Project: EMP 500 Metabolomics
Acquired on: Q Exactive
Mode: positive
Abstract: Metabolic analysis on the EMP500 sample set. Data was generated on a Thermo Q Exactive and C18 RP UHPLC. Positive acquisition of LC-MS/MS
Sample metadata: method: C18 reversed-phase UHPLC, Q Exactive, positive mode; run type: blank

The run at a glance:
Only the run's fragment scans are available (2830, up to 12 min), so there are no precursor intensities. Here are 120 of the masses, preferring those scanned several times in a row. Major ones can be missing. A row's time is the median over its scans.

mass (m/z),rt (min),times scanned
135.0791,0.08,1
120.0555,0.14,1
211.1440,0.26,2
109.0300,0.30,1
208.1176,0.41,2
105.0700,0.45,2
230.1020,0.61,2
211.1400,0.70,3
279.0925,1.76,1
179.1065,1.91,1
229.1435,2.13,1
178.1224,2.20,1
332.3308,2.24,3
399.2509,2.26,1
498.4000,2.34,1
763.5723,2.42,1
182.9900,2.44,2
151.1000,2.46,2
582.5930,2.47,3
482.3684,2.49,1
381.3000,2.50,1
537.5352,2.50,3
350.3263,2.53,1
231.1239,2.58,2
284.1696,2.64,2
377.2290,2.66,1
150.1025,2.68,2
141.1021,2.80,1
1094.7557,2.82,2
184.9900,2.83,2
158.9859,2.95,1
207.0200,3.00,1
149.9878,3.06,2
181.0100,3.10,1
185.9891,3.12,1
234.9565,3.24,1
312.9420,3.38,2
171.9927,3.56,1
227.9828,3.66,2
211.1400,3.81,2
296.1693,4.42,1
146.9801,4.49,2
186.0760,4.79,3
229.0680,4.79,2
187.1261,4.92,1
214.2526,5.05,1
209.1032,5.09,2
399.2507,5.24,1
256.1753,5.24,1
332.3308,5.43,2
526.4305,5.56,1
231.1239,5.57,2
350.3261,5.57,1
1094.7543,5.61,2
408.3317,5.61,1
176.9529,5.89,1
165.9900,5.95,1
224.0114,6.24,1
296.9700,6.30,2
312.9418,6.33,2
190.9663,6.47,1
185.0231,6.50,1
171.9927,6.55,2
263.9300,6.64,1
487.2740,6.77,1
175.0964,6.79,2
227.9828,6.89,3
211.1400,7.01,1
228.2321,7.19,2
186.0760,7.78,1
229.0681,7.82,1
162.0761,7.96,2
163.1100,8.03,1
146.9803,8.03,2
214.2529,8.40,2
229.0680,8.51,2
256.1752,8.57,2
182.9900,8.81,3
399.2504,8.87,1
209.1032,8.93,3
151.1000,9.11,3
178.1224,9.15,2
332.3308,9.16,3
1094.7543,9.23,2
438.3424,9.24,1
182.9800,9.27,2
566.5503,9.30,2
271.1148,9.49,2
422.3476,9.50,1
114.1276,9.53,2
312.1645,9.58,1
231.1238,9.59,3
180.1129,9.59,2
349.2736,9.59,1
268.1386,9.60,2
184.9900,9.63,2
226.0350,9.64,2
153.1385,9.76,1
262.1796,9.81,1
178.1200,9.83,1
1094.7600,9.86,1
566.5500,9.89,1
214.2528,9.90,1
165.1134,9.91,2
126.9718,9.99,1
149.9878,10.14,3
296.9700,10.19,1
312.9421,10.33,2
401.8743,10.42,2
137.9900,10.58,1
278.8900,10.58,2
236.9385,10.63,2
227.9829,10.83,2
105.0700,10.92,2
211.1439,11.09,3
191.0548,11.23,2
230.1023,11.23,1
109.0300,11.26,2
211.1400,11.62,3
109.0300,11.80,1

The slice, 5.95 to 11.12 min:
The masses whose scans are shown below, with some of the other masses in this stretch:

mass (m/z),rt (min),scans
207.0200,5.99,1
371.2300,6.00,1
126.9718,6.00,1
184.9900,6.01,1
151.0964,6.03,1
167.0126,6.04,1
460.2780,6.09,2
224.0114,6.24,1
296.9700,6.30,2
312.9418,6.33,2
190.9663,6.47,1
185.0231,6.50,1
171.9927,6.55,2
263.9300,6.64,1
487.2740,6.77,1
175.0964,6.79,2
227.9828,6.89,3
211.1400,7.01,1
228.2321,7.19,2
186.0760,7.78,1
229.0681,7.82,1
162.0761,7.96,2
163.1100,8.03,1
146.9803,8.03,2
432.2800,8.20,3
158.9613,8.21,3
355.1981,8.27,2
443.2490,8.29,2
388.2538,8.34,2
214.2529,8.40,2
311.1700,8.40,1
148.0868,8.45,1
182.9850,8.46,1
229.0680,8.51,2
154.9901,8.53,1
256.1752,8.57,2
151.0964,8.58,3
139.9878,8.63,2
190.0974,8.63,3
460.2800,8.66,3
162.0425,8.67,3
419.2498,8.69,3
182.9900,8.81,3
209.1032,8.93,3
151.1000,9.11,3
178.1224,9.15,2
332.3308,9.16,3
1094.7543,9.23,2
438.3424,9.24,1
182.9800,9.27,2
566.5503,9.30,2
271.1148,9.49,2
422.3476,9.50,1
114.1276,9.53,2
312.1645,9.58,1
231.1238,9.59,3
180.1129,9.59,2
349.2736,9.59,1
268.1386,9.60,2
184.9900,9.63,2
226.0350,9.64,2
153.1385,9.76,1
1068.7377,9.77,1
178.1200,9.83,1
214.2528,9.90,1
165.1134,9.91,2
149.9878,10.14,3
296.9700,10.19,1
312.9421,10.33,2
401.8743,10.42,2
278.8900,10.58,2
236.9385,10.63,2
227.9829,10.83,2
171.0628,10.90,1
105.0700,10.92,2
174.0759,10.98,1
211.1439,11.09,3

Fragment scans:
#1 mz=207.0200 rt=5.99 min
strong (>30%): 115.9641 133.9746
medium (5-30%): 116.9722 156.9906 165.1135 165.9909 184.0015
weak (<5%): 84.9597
Reads as inorganic or metal-containing ion. A better scan would help confirm this. Estimated probability 0.77.

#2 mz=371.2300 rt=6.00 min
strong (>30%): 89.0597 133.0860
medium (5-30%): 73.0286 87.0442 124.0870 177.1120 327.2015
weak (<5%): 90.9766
Low-mass fragments fit 133.0860 C6H13O3+, 124.0870 C6H10N3+, 89.0597 C4H9O2+, 87.0442 C4H7O2+, 73.0286 C3H5O2+. Possible markers: 133.0860 (polyethylene glycol unit), 89.0597 (polyethylene glycol unit).

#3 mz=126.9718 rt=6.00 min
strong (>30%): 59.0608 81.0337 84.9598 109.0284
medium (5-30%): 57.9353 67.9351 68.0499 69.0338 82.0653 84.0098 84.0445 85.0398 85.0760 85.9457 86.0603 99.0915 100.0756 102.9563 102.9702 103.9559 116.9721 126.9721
No confident match or formula.

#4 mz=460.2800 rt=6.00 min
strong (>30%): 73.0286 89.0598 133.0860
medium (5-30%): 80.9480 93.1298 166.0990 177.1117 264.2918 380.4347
Tentative formulas, best first: C25H38N3O5+, score 0.41. Low-mass fragments fit 133.0860 C6H13O3+, 89.0598 C4H9O2+, 73.0286 C3H5O2+. Possible markers: 133.0860 (polyethylene glycol unit), 89.0598 (polyethylene glycol unit).

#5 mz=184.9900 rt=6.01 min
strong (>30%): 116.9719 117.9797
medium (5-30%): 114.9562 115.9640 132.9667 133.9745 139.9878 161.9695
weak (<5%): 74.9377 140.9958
Reads as inorganic or metal-containing ion. Estimated probability 0.80.

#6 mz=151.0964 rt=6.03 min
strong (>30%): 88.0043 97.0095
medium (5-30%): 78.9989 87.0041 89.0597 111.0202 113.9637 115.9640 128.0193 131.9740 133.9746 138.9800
The ion is C6H15O4+. Some main peaks are unassigned, so the spectrum may be mixed.

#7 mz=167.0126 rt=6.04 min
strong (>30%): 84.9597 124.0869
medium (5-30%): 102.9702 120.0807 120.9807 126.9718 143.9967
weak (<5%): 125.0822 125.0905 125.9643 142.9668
Reads as inorganic or metal-containing ion. Estimated probability 0.80.

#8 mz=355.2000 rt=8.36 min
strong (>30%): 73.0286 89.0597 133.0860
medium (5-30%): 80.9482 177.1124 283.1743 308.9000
Tentative formulas, best first: C17H33NaO4P+, score 0.20. Low-mass fragments fit 133.0860 C6H13O3+, 89.0597 C4H9O2+, 73.0286 C3H5O2+. Possible markers: 133.0860 (polyethylene glycol unit), 89.0597 (polyethylene glycol unit).

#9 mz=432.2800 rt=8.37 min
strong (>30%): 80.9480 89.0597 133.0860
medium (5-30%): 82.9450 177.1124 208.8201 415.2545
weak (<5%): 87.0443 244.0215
[M+NH4]+ of C18H38O10, probably Nonaethylene glycol, OCCOCCOCCOCCOCCOCCOCCOCCOCCO. Estimated probability 0.86. Likely class: Organooxygen compounds.
Candidates for C18H38O10 [M+NH4]+, with the chance of each: Nonaethylene glycol, OCCOCCOCCOCCOCCOCCOCCOCCOCCO, p=86% | not listed, p=14%
Fragment ions: m/z 415.2545 C18H39O10+ loss of NH3 | m/z 177.1124 C8H17O4+ | m/z 133.0860 C6H13O3+ | m/z 89.0597 C4H9O2+ | m/z 87.0443 C4H7O2+

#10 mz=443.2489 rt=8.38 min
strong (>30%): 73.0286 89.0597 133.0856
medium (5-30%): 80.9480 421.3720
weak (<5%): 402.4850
C19H39O11+; most likely C19H38O11 as [M+H]+. No structure assigned. Estimated probability 0.75.
Candidates for C19H38O11 [M+H]+, with the chance of each: O=COCCOCCOCCOCCOCCOCCOCCOCCOCCO (in silico), p=17% | O=C(O)CCOCCOCCOCCOCCOCCOCCOCCOCCO, p=5% | not listed, p=78%
Fragment ions: m/z 133.0856 C6H13O3+ | m/z 89.0597 C4H9O2+ | m/z 73.0286 C3H5O2+

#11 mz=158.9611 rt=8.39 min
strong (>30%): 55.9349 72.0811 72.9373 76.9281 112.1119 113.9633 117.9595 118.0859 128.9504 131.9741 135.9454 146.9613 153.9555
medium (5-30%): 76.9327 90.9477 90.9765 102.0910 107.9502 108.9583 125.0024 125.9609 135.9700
Reads as inorganic or metal-containing ion. Estimated probability 0.80.

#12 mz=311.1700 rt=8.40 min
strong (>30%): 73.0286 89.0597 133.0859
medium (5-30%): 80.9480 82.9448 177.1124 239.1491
[M+H]+ of C13H26O8, probably O=COCCOCCOCCOCCOCCOCCO. Estimated probability 0.70. Likely class: Carboxylic acids and derivatives.
Candidates for C13H26O8 [M+H]+, with the chance of each: O=COCCOCCOCCOCCOCCOCCO, p=70% | O=C(O)CCOCCOCCOCCOCCOCCO, p=3% | not listed, p=27%
Fragment ions: m/z 239.1491 C10H23O6+ loss of C3H4O2 | m/z 177.1124 C8H17O4+ loss of C5H10O4 | m/z 133.0859 C6H13O3+ loss of C7H14O5 | m/z 89.0597 C4H9O2+ | m/z 73.0286 C3H5O2+

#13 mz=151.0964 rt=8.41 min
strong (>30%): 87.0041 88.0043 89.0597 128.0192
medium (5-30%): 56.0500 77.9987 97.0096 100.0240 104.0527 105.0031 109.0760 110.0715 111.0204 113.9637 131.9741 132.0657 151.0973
Tentatively Triethylene glycol, OCCOCCOCCO or a related isomer (C6H14O4, [M+H]+). Some main peaks are unassigned, so the spectrum may be mixed.

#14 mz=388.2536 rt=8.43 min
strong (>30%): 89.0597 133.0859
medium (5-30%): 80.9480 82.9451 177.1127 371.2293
[M+NH4]+ of C16H34O9, probably Octaethylene glycol, OCCOCCOCCOCCOCCOCCOCCOCCO. Estimated probability 0.89. Likely class: Organooxygen compounds.
Candidates for C16H34O9 [M+NH4]+, with the chance of each: Octaethylene glycol, OCCOCCOCCOCCOCCOCCOCCOCCO, p=89% | not listed, p=11%
Fragment ions: m/z 177.1127 C8H17O4+ | m/z 133.0859 C6H13O3+ | m/z 89.0597 C4H9O2+

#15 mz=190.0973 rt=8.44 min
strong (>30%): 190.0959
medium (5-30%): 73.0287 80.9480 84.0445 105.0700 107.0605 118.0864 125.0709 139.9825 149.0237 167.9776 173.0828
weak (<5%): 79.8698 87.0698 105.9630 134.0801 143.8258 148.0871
Neutral losses: C2H2O to 148.0871. Low-mass fragments fit 148.0871 C8H10N3+, 107.0605 C6H7N2+, 105.0700 C8H9+, 84.0445 C4H6NO+. Possible markers: 84.0445 (glutamate or glutamine fragment).

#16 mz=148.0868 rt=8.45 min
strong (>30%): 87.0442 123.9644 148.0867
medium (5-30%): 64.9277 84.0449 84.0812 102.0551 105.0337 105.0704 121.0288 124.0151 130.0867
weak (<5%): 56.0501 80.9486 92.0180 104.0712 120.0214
Best ion formula, uncertain: C8H10N3+. The call may need more than this one scan. Some main peaks are unassigned, so the spectrum may be mixed.

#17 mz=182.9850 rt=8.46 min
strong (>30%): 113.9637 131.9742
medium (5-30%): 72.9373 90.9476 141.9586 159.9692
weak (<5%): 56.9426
Reads as inorganic or metal-containing ion. Estimated probability 0.80.

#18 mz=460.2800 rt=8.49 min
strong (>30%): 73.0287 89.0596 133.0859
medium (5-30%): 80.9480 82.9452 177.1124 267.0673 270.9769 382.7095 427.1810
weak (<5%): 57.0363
Tentative formulas, best first: C25H38N3O5+, score 0.44; C21H44NNaO6P+, score 0.14. Low-mass fragments fit 133.0859 C6H13O3+, 89.0596 C4H9O2+, 73.0287 C3H5O2+. Possible markers: 133.0859 (polyethylene glycol unit), 89.0596 (polyethylene glycol unit).

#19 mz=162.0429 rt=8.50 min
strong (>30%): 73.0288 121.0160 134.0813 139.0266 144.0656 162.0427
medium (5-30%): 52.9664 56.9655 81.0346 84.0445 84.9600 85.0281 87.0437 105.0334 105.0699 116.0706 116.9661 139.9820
Low-mass fragments fit 87.0437 C4H7O2+, 85.0281 C4H5O2+, 84.0445 C4H6NO+. Possible markers: 84.0445 (glutamate or glutamine fragment).

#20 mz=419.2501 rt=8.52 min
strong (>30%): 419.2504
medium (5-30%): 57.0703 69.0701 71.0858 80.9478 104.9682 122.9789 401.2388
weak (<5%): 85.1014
Low-mass fragments fit 85.1014 C6H13+, 71.0858 C5H11+, 69.0701 C5H9+, 57.0703 C4H9+.

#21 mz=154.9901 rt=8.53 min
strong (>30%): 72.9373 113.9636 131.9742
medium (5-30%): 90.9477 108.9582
Reads as inorganic or metal-containing ion. Estimated probability 0.80.

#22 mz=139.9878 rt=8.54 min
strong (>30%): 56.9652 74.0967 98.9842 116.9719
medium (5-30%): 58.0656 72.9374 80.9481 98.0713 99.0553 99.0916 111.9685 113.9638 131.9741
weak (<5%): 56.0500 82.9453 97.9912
Reads as inorganic or metal-containing ion. Estimated probability 0.80.

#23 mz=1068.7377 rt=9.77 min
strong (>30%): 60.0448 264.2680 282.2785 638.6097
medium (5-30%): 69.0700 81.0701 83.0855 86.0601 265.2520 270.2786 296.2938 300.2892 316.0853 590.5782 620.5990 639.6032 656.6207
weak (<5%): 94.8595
Low-mass fragments fit 86.0601 C4H8NO+, 83.0855 C6H11+, 81.0701 C6H9+, 69.0700 C5H9+, 60.0448 C2H6NO+.

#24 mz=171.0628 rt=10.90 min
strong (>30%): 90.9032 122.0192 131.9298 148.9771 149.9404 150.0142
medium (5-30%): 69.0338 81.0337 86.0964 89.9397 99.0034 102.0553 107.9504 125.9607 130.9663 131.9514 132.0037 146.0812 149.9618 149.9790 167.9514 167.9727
Best ion formula, uncertain: C6H12NaO4+. The call may need more than this one scan. Some main peaks are unassigned, so the spectrum may be mixed.

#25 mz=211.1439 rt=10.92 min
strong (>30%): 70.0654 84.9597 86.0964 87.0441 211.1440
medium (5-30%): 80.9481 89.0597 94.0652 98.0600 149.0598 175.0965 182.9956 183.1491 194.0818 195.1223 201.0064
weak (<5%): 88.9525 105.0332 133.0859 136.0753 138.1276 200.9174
Tentatively Cyclo(proline-leucine), CC(C)CC1NC(=O)C2CCCN2C1=O or a related isomer (C11H18N2O2, [M+H]+). Estimated probability 0.52. Likely class: Carboxylic acids and derivatives.
Candidates for C11H18N2O2 [M+H]+, with the chance of each: Cyclo(proline-leucine), CC(C)CC1NC(=O)C2CCCN2C1=O, p=25% | not listed, p=75%
Fragment ions: m/z 211.1440 C11H19N2O2+ precursor | m/z 183.1491 C10H19N2O+ loss of CO | m/z 138.1276 C9H16N+ loss of C2H3NO2 | m/z 136.0753 C8H10NO+ loss of C3H9NO | m/z 105.0332 C7H5O+ | m/z 98.0600 C5H8NO+ loss of C6H11NO | m/z 94.0652 C6H8N+ loss of C5H11NO2 | m/z 87.0441 C4H7O2+ loss of C7H12N2 | m/z 86.0964 C5H12N+ loss of C6H7NO2 | m/z 70.0654 C4H8N+ loss of C7H11NO2

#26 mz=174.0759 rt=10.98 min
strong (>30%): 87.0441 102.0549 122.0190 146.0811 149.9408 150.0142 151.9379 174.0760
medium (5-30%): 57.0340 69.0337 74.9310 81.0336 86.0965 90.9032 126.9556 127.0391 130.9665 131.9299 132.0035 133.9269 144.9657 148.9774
Best ion formula, uncertain: C7H12NO4+. The call may need more than this one scan.

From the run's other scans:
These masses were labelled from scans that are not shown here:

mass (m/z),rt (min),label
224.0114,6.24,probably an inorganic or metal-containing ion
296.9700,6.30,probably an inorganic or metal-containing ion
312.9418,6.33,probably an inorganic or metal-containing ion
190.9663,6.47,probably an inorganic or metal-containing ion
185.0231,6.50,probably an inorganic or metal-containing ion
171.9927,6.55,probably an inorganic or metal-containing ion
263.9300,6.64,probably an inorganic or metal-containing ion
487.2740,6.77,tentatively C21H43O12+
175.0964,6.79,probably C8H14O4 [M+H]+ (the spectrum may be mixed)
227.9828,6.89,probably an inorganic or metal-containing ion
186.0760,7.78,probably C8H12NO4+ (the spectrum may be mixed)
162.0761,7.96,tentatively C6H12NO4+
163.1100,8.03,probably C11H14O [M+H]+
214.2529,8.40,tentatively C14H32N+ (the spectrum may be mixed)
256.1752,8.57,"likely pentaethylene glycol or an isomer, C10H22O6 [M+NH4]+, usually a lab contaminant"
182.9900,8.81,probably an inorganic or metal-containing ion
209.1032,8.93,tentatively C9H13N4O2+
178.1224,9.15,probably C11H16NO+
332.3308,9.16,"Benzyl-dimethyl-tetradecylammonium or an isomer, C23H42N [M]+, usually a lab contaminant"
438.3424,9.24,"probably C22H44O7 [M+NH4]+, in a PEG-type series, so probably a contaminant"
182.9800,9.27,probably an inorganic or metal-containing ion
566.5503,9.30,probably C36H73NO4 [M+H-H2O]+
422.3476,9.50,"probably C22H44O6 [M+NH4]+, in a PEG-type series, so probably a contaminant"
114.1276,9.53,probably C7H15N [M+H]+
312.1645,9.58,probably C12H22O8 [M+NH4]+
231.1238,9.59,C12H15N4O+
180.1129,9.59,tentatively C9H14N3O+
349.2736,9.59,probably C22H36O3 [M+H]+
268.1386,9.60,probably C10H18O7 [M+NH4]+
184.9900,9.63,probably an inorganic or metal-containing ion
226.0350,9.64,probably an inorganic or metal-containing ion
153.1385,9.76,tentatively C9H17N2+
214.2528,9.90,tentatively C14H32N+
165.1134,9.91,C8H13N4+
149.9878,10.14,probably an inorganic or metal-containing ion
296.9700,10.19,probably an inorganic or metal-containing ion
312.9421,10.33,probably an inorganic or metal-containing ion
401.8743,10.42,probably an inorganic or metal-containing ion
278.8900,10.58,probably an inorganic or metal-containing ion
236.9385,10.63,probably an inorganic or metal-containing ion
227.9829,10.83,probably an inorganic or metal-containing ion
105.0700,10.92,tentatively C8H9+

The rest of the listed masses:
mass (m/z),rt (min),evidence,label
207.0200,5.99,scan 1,probably an inorganic or metal-containing ion
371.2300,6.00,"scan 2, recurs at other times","no label (perhaps background, or a peak's tail)"
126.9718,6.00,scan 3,no label
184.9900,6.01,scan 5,probably an inorganic or metal-containing ion
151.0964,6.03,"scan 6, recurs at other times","probably C6H15O4+ (the spectrum may be mixed) (perhaps background, or a peak's tail)"
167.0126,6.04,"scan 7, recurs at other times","probably an inorganic or metal-containing ion (perhaps background, or a peak's tail)"
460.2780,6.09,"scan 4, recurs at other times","no label (perhaps background, or a peak's tail)"
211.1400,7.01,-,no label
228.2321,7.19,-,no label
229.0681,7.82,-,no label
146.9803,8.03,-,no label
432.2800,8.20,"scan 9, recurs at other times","likely Nonaethylene glycol, C18H38O10 [M+NH4]+, usually a lab contaminant (perhaps background, or a peak's tail)"
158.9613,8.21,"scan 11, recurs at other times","probably an inorganic or metal-containing ion (perhaps background, or a peak's tail)"
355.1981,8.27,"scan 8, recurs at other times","no label (perhaps background, or a peak's tail)"
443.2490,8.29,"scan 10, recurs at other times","probably C19H38O11 [M+H]+ (perhaps background, or a peak's tail)"
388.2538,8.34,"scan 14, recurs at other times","likely Octaethylene glycol, C16H34O9 [M+NH4]+, usually a lab contaminant (perhaps background, or a peak's tail)"
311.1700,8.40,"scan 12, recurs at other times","likely O=COCCOCCOCCOCCOCCOCCO, C13H26O8 [M+H]+, usually a lab contaminant (perhaps background, or a peak's tail)"
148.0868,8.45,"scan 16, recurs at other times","tentatively C8H10N3+ (the spectrum may be mixed) (perhaps background, or a peak's tail)"
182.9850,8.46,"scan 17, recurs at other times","probably an inorganic or metal-containing ion (perhaps background, or a peak's tail)"
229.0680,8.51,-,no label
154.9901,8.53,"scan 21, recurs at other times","probably an inorganic or metal-containing ion (perhaps background, or a peak's tail)"
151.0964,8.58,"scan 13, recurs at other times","tentatively Triethylene glycol or an isomer, C6H14O4 [M+H]+ (the spectrum may be mixed), usually a lab contaminant (perhaps background, or a peak's tail)"
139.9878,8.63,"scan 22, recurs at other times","probably an inorganic or metal-containing ion (perhaps background, or a peak's tail)"
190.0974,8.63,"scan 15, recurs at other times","no label (perhaps background, or a peak's tail)"
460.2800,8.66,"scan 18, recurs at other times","no label (perhaps background, or a peak's tail)"
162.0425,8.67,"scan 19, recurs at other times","no label (perhaps background, or a peak's tail)"
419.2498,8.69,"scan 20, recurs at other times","no label (perhaps background, or a peak's tail)"
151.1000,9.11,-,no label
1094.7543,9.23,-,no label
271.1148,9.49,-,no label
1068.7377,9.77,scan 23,no label
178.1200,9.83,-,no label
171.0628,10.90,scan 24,tentatively C6H12NaO4+ (the spectrum may be mixed)
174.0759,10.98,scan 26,tentatively C7H12NO4+
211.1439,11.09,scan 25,"tentatively Cyclo(proline-leucine) or an isomer, C11H18N2O2 [M+H]+"